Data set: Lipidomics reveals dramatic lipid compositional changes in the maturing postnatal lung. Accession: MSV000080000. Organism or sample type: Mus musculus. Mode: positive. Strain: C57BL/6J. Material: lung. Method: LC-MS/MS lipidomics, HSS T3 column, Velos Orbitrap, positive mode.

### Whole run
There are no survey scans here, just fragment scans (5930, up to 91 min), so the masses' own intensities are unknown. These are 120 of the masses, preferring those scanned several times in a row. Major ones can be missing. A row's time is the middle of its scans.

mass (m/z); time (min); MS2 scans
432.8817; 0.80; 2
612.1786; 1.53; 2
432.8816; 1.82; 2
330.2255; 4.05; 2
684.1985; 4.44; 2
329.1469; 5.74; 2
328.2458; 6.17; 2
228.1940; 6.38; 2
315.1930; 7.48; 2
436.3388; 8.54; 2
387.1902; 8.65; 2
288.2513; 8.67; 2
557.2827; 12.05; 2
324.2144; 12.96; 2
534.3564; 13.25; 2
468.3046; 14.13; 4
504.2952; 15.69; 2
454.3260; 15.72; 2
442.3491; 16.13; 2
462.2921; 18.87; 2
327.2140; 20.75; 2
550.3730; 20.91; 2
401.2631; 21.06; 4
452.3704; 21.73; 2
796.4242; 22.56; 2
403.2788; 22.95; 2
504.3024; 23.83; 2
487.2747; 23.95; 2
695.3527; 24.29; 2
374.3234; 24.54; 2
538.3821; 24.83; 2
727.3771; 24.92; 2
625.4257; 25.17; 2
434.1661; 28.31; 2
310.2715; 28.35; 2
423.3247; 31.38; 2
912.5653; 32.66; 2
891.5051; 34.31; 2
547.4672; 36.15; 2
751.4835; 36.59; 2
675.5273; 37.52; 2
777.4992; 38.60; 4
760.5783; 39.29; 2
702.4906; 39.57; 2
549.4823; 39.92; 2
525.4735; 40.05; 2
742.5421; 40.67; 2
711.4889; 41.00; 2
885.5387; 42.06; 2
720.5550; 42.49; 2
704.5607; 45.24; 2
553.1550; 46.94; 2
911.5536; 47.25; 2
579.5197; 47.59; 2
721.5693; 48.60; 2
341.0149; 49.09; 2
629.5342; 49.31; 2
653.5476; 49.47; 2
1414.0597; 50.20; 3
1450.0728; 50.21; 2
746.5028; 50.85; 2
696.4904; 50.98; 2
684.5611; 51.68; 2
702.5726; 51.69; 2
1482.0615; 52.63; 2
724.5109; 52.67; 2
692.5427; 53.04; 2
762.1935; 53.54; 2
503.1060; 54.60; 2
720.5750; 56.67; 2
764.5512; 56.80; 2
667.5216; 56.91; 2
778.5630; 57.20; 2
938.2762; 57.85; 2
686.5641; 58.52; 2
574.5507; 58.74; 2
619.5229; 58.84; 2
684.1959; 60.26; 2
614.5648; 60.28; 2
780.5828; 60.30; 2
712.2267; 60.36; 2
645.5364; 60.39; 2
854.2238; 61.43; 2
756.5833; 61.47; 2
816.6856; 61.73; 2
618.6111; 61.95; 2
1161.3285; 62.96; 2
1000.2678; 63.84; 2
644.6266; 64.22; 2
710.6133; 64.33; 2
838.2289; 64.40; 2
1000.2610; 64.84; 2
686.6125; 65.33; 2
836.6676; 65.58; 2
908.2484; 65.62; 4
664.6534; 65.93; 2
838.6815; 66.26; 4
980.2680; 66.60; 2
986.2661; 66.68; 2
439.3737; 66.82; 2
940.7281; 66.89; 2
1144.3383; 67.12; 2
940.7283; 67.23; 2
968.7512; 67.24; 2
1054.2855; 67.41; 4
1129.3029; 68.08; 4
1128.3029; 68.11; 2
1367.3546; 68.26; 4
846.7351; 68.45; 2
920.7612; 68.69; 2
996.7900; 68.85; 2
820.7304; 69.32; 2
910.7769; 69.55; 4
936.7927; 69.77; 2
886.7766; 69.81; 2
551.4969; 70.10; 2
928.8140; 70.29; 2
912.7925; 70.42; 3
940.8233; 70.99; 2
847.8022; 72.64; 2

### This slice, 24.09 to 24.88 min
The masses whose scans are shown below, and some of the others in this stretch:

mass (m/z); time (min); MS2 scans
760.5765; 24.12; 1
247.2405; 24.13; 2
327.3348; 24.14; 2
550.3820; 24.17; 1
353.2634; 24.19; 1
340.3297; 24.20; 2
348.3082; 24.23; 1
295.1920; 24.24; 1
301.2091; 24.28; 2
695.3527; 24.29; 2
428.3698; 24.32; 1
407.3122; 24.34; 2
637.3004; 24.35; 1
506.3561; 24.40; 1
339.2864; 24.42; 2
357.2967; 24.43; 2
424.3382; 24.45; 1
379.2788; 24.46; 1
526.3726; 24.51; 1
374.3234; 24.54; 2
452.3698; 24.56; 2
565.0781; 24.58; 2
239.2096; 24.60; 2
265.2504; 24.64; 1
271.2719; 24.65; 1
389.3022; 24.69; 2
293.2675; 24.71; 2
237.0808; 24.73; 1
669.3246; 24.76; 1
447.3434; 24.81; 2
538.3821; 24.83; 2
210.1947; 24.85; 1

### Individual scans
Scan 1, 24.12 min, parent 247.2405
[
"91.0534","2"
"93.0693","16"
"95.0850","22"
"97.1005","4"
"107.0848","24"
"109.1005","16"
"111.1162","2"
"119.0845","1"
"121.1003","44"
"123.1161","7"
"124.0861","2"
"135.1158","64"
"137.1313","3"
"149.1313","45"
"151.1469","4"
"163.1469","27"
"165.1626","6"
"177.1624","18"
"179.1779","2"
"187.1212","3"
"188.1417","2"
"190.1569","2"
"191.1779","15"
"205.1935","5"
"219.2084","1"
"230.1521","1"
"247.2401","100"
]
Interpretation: Composition C18H31+; not identified further. (p = 1.00).
Peaks:
247.2401 precursor
205.1935 C15H25+
191.1779 C14H23+
177.1624 C13H21+
165.1626 C12H21+
163.1469 C12H19+
151.1469 C11H19+
149.1313 C11H17+
137.1313 C10H17+
135.1158 C10H15+
123.1161 C9H15+
121.1003 C9H13+
109.1005 C8H13+
107.0848 C8H11+
97.1005 C7H13+
95.0850 C7H11+
93.0693 C7H9+

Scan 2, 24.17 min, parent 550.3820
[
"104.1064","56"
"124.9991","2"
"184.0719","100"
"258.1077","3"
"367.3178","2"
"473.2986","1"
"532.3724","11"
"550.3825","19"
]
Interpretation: lysophosphatidylcholine; LPC 20:1; C28H56NO7P; [M+H]+. Double-bond position and branching are not determined.
Peaks:
550.3825 precursor
532.3724 C28H55NO6P+
184.0719 C5H15NO4P+
104.1064 C5H14NO+

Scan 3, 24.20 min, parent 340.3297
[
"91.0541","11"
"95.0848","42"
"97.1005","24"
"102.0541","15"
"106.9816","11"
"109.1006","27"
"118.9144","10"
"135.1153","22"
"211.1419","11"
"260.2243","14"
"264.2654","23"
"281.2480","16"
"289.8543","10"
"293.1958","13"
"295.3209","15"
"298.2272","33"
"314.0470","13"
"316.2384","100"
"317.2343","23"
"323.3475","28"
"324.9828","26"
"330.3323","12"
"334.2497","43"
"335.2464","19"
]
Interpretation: Low-mass fragments fit 135.1153 C10H15+, 109.1006 C8H13+, 102.0541 C4H8NO2+, 97.1005 C7H13+, 95.0848 C7H11+, 91.0541 C7H7+. Formula: undetermined. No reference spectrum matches.

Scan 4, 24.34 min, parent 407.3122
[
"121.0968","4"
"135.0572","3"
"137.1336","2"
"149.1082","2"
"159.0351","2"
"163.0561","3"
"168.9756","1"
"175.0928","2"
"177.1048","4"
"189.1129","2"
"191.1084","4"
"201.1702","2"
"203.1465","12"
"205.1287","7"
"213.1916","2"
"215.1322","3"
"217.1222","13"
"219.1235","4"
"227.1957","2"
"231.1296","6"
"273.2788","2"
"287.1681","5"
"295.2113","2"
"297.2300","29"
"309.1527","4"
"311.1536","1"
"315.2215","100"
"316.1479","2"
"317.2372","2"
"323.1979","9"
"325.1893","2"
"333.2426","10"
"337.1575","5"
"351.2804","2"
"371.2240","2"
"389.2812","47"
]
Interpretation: Composition C25H43O4+; not identified further. A better scan would help confirm this. Much of the strong signal is not assigned to this ion.

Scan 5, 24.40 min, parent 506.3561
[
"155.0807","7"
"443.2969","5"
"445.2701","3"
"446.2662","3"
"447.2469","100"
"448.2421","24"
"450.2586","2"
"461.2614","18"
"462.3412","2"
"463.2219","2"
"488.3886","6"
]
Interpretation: Composition C26H53NO6P+; not identified further. A better scan would help confirm this.

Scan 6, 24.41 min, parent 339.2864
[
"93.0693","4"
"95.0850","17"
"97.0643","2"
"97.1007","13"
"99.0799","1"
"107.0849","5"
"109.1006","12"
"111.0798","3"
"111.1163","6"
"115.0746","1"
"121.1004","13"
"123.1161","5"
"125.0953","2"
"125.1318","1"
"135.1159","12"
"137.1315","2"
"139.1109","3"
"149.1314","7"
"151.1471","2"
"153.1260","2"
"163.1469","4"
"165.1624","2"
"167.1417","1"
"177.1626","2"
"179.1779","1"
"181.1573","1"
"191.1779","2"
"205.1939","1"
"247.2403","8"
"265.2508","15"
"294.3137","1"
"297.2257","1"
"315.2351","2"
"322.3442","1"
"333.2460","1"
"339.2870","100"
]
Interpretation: Composition C21H39O3+; not identified further. (p = 1.00).
Peaks:
339.2870 precursor
265.2508 C18H33O+
247.2403 C18H31+
205.1939 C15H25+
191.1779 C14H23+
181.1573 C12H21O+
177.1626 C13H21+
167.1417 C11H19O+
165.1624 C12H21+
163.1469 C12H19+
153.1260 C10H17O+
151.1471 C11H19+
149.1314 C11H17+
139.1109 C9H15O+
137.1315 C10H17+
135.1159 C10H15+
125.1318 C9H17+
125.0953 C8H13O+
123.1161 C9H15+
121.1004 C9H13+
111.1163 C8H15+
111.0798 C7H11O+
109.1006 C8H13+
107.0849 C8H11+
99.0799 C6H11O+
97.1007 C7H13+
97.0643 C6H9O+
95.0850 C7H11+
93.0693 C7H9+

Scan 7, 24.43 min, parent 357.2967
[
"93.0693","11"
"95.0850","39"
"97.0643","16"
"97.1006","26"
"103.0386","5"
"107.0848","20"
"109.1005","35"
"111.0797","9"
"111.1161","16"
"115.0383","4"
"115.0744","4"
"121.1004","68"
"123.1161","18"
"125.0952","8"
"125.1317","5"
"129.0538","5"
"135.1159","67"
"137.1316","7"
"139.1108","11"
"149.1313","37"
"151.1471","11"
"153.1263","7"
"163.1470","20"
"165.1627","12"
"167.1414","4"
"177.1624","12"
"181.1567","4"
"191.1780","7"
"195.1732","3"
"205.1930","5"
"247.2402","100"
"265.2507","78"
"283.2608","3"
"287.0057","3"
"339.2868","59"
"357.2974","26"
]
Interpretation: [M+H]+ of MG 18:1, C21H40O4; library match, given at the level the spectrum supports. Belongs to monoacylglycerol.
Peaks:
357.2974 precursor
339.2868 C21H39O3+
283.2608 C18H35O2+
265.2507 C18H33O+
247.2402 C18H31+
195.1732 C13H23O+
191.1780 C14H23+
177.1624 C13H21+
167.1414 C11H19O+
165.1627 C12H21+
163.1470 C12H19+
153.1263 C10H17O+
151.1471 C11H19+
149.1313 C11H17+
139.1108 C9H15O+
137.1316 C10H17+
135.1159 C10H15+
125.1317 C9H17+
125.0952 C8H13O+
123.1161 C9H15+
121.1004 C9H13+
111.1161 C8H15+
111.0797 C7H11O+
109.1005 C8H13+
107.0848 C8H11+
97.1006 C7H13+
97.0643 C6H9O+
95.0850 C7H11+
93.0693 C7H9+

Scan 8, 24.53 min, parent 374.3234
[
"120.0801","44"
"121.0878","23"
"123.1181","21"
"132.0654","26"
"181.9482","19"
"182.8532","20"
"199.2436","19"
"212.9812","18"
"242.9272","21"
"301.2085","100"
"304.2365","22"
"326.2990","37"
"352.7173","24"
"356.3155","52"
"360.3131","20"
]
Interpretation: Ion formula probably C21H44NO4+.

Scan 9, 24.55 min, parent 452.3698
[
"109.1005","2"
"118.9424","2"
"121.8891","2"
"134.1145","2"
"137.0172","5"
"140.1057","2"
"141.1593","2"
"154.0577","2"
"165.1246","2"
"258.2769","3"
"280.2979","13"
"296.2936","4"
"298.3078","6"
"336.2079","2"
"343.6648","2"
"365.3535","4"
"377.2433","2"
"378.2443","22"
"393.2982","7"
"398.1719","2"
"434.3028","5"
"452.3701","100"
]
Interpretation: Losses from the precursor: C3H9N to 393.2982. Low-mass fragments fit 109.1005 C8H13+. Formula: undetermined. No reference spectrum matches.

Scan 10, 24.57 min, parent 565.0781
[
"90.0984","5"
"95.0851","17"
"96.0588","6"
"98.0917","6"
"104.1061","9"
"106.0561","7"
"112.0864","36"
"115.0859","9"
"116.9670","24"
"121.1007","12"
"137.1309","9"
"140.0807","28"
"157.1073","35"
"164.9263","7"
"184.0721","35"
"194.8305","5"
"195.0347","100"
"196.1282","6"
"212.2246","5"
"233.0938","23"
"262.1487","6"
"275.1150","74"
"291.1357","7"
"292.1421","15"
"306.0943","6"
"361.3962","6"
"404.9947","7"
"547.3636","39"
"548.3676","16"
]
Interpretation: Low-mass fragments fit 157.1073 C6H13N4O+, 140.0807 C6H10N3O+, 137.1309 C10H17+, 121.1007 C9H13+, 115.0859 C5H11N2O+, 104.1061 C5H14NO+, 95.0851 C7H11+. Formula: undetermined. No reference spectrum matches.

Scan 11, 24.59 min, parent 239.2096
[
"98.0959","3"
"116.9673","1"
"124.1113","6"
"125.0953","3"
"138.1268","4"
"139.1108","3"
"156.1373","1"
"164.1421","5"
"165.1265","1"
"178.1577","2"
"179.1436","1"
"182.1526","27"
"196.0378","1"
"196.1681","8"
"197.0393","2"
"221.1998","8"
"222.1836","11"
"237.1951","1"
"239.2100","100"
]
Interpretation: Likely formula C14H26N2O ([M+H]+, ion C14H27N2O+). (p = 0.72).
Peaks:
239.2100 precursor
222.1836 C14H24NO+
221.1998 C14H25N2+
196.1681 C12H22NO+
182.1526 C11H20NO+
178.1577 C12H20N+
164.1421 C11H18N+
139.1108 C9H15O+
138.1268 C9H16N+
125.0953 C8H13O+
124.1113 C8H14N+
98.0959 C6H12N+

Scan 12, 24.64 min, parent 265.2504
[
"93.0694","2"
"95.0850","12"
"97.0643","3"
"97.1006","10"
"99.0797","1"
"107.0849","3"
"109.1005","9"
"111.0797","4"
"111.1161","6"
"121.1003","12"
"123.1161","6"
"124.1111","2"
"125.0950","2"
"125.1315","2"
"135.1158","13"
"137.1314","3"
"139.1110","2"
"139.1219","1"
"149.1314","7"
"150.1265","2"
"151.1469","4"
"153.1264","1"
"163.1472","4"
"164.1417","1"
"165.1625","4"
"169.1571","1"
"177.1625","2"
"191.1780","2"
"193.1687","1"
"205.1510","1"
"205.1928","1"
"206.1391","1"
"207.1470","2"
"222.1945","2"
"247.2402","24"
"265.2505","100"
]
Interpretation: Composition C18H33O+; not identified further. (p = 1.00). Likely class: Fatty Acyls.
Peaks:
265.2505 precursor
247.2402 C18H31+
205.1928 C15H25+
191.1780 C14H23+
177.1625 C13H21+
165.1625 C12H21+
163.1472 C12H19+
153.1264 C10H17O+
151.1469 C11H19+
149.1314 C11H17+
139.1110 C9H15O+
137.1314 C10H17+
135.1158 C10H15+
125.1315 C9H17+
125.0950 C8H13O+
123.1161 C9H15+
121.1003 C9H13+
111.1161 C8H15+
111.0797 C7H11O+
109.1005 C8H13+
107.0849 C8H11+
99.0797 C6H11O+
97.1006 C7H13+
97.0643 C6H9O+
95.0850 C7H11+
93.0694 C7H9+

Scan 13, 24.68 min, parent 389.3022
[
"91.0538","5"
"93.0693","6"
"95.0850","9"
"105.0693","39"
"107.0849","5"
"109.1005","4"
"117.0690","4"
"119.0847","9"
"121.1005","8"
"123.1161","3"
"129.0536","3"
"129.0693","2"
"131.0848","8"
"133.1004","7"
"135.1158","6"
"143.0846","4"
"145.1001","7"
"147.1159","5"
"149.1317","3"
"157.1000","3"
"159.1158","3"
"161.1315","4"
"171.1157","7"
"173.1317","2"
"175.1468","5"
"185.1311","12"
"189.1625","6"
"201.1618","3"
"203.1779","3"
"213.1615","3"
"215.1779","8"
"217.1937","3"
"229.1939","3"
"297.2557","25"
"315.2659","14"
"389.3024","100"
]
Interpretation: Composition C25H41O3+; not identified further. (p = 1.00).
Peaks:
389.3024 precursor
315.2659 C22H35O+
297.2557 C22H33+
229.1939 C17H25+
217.1937 C16H25+
215.1779 C16H23+
213.1615 C16H21+
203.1779 C15H23+
201.1618 C15H21+
189.1625 C14H21+
185.1311 C14H17+
175.1468 C13H19+
173.1317 C13H17+
171.1157 C13H15+
161.1315 C12H17+
159.1158 C12H15+
157.1000 C12H13+
149.1317 C11H17+
147.1159 C11H15+
145.1001 C11H13+
143.0846 C11H11+
135.1158 C10H15+
133.1004 C10H13+
131.0848 C10H11+
129.0693 C10H9+
129.0536 C6H9O3+
123.1161 C9H15+
121.1005 C9H13+
119.0847 C9H11+
117.0690 C9H9+
109.1005 C8H13+
107.0849 C8H11+
105.0693 C8H9+
95.0850 C7H11+
93.0693 C7H9+
91.0538 C7H7+

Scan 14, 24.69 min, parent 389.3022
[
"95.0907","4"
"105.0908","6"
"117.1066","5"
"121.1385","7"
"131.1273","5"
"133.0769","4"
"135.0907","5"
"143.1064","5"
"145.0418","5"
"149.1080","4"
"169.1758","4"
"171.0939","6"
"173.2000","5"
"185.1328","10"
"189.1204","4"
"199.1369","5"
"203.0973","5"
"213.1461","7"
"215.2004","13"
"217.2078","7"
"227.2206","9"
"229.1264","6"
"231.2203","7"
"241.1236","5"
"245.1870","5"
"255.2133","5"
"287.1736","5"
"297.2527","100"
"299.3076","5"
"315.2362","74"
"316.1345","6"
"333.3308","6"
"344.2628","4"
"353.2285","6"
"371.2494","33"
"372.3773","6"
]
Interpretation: Composition C25H41O3+; not identified further. A better scan would help confirm this. Much of the strong signal is not assigned to this ion.

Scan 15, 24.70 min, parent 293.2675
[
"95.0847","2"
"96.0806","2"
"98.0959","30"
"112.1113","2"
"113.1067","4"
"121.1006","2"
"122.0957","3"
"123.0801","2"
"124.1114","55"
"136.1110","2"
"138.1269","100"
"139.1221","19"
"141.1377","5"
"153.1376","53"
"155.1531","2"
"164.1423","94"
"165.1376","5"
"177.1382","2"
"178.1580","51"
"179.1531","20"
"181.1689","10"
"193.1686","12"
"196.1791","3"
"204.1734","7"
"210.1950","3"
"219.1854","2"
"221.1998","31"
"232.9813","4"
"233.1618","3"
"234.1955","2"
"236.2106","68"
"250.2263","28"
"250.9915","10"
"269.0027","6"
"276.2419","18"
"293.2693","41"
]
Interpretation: Likely formula C17H32N4 ([M+H]+, ion C17H33N4+). (p = 0.95).
Peaks:
293.2693 precursor
276.2419 C17H30N3+
250.2263 C15H28N3+
236.2106 C14H26N3+
221.1998 C14H25N2+
204.1734 C14H22N+
193.1686 C12H21N2+
181.1689 C11H21N2+
179.1531 C11H19N2+
178.1580 C12H20N+
165.1376 C10H17N2+
164.1423 C11H18N+
153.1376 C9H17N2+
141.1377 C8H17N2+
139.1221 C8H15N2+
138.1269 C9H16N+
124.1114 C8H14N+
113.1067 C6H13N2+
98.0959 C6H12N+

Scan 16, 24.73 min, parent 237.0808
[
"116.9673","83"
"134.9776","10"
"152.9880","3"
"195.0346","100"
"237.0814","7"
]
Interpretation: Likely inorganic or metal-containing ion. (p = 0.93)

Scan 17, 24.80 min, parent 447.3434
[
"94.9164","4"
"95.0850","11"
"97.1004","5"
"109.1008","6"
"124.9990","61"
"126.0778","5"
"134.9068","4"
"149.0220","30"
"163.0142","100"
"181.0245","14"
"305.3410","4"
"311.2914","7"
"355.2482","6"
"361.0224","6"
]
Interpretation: Low-mass fragments fit 109.1008 C8H13+, 95.0850 C7H11+. Formula: undetermined. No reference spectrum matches.

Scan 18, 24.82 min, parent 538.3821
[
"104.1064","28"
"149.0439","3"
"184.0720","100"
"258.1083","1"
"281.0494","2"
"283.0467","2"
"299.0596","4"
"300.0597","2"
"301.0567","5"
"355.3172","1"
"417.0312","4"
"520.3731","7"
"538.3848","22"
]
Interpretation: Fragments are those of a lysophosphatidylcholine. Mass fits LPC 19:0, C27H56NO7P, as [M+H]+. Branching and the place of the chain on the backbone are not determined.
Peaks:
538.3848 precursor
520.3731 C27H55NO6P+
184.0720 C5H15NO4P+
104.1064 C5H14NO+

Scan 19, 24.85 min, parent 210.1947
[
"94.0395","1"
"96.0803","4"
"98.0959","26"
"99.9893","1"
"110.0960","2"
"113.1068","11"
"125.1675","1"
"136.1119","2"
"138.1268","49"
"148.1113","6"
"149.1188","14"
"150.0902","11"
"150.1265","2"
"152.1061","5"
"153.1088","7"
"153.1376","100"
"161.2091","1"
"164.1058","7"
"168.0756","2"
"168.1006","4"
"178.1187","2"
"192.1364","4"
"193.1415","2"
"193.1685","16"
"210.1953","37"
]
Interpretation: Likely formula C12H23N3 ([M+H]+, ion C12H24N3+). (p = 0.85).
Peaks:
210.1953 precursor
193.1685 C12H21N2+
153.1376 C9H17N2+
149.1188 C10H15N+•
138.1268 C9H16N+
113.1068 C6H13N2+
98.0959 C6H12N+
96.0803 C6H10N+

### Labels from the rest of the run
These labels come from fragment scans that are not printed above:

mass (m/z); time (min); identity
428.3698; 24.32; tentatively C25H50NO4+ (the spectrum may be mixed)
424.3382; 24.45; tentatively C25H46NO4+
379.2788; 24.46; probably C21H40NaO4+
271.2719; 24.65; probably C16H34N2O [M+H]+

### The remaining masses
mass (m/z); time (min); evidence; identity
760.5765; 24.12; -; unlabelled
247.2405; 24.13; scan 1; C18H31+
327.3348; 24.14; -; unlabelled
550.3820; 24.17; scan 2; LPC 20:1, C28H56NO7P [M+H]+
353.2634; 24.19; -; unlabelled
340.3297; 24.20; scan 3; unlabelled
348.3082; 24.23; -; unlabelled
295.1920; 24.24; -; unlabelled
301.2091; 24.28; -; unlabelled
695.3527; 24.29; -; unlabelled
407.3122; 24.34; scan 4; probably C25H43O4+ (the spectrum may be mixed)
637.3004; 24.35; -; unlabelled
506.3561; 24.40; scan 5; probably C26H53NO6P+
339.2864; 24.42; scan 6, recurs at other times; C21H39O3+ (perhaps background, or a peak's tail)
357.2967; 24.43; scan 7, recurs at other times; putatively MG 18:1, C21H40O4 [M+H]+ (perhaps background, or a peak's tail)
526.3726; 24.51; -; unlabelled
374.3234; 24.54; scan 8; tentatively C21H44NO4+
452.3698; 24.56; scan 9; unlabelled
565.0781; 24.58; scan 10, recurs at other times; unlabelled (perhaps background, or a peak's tail)
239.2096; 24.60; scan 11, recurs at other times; probably C14H26N2O [M+H]+ (perhaps background, or a peak's tail)
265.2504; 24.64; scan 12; C18H33O+
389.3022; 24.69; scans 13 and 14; C25H41O3+
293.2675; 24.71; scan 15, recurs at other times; probably C17H32N4 [M+H]+ (perhaps background, or a peak's tail)
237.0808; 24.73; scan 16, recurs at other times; probably an inorganic or metal-containing ion (perhaps background, or a peak's tail)
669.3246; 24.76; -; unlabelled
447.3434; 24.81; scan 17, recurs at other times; unlabelled (perhaps background, or a peak's tail)
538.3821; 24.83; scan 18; LPC 19:0, C27H56NO7P [M+H]+
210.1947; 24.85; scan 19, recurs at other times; probably C12H23N3 [M+H]+ (perhaps background, or a peak's tail)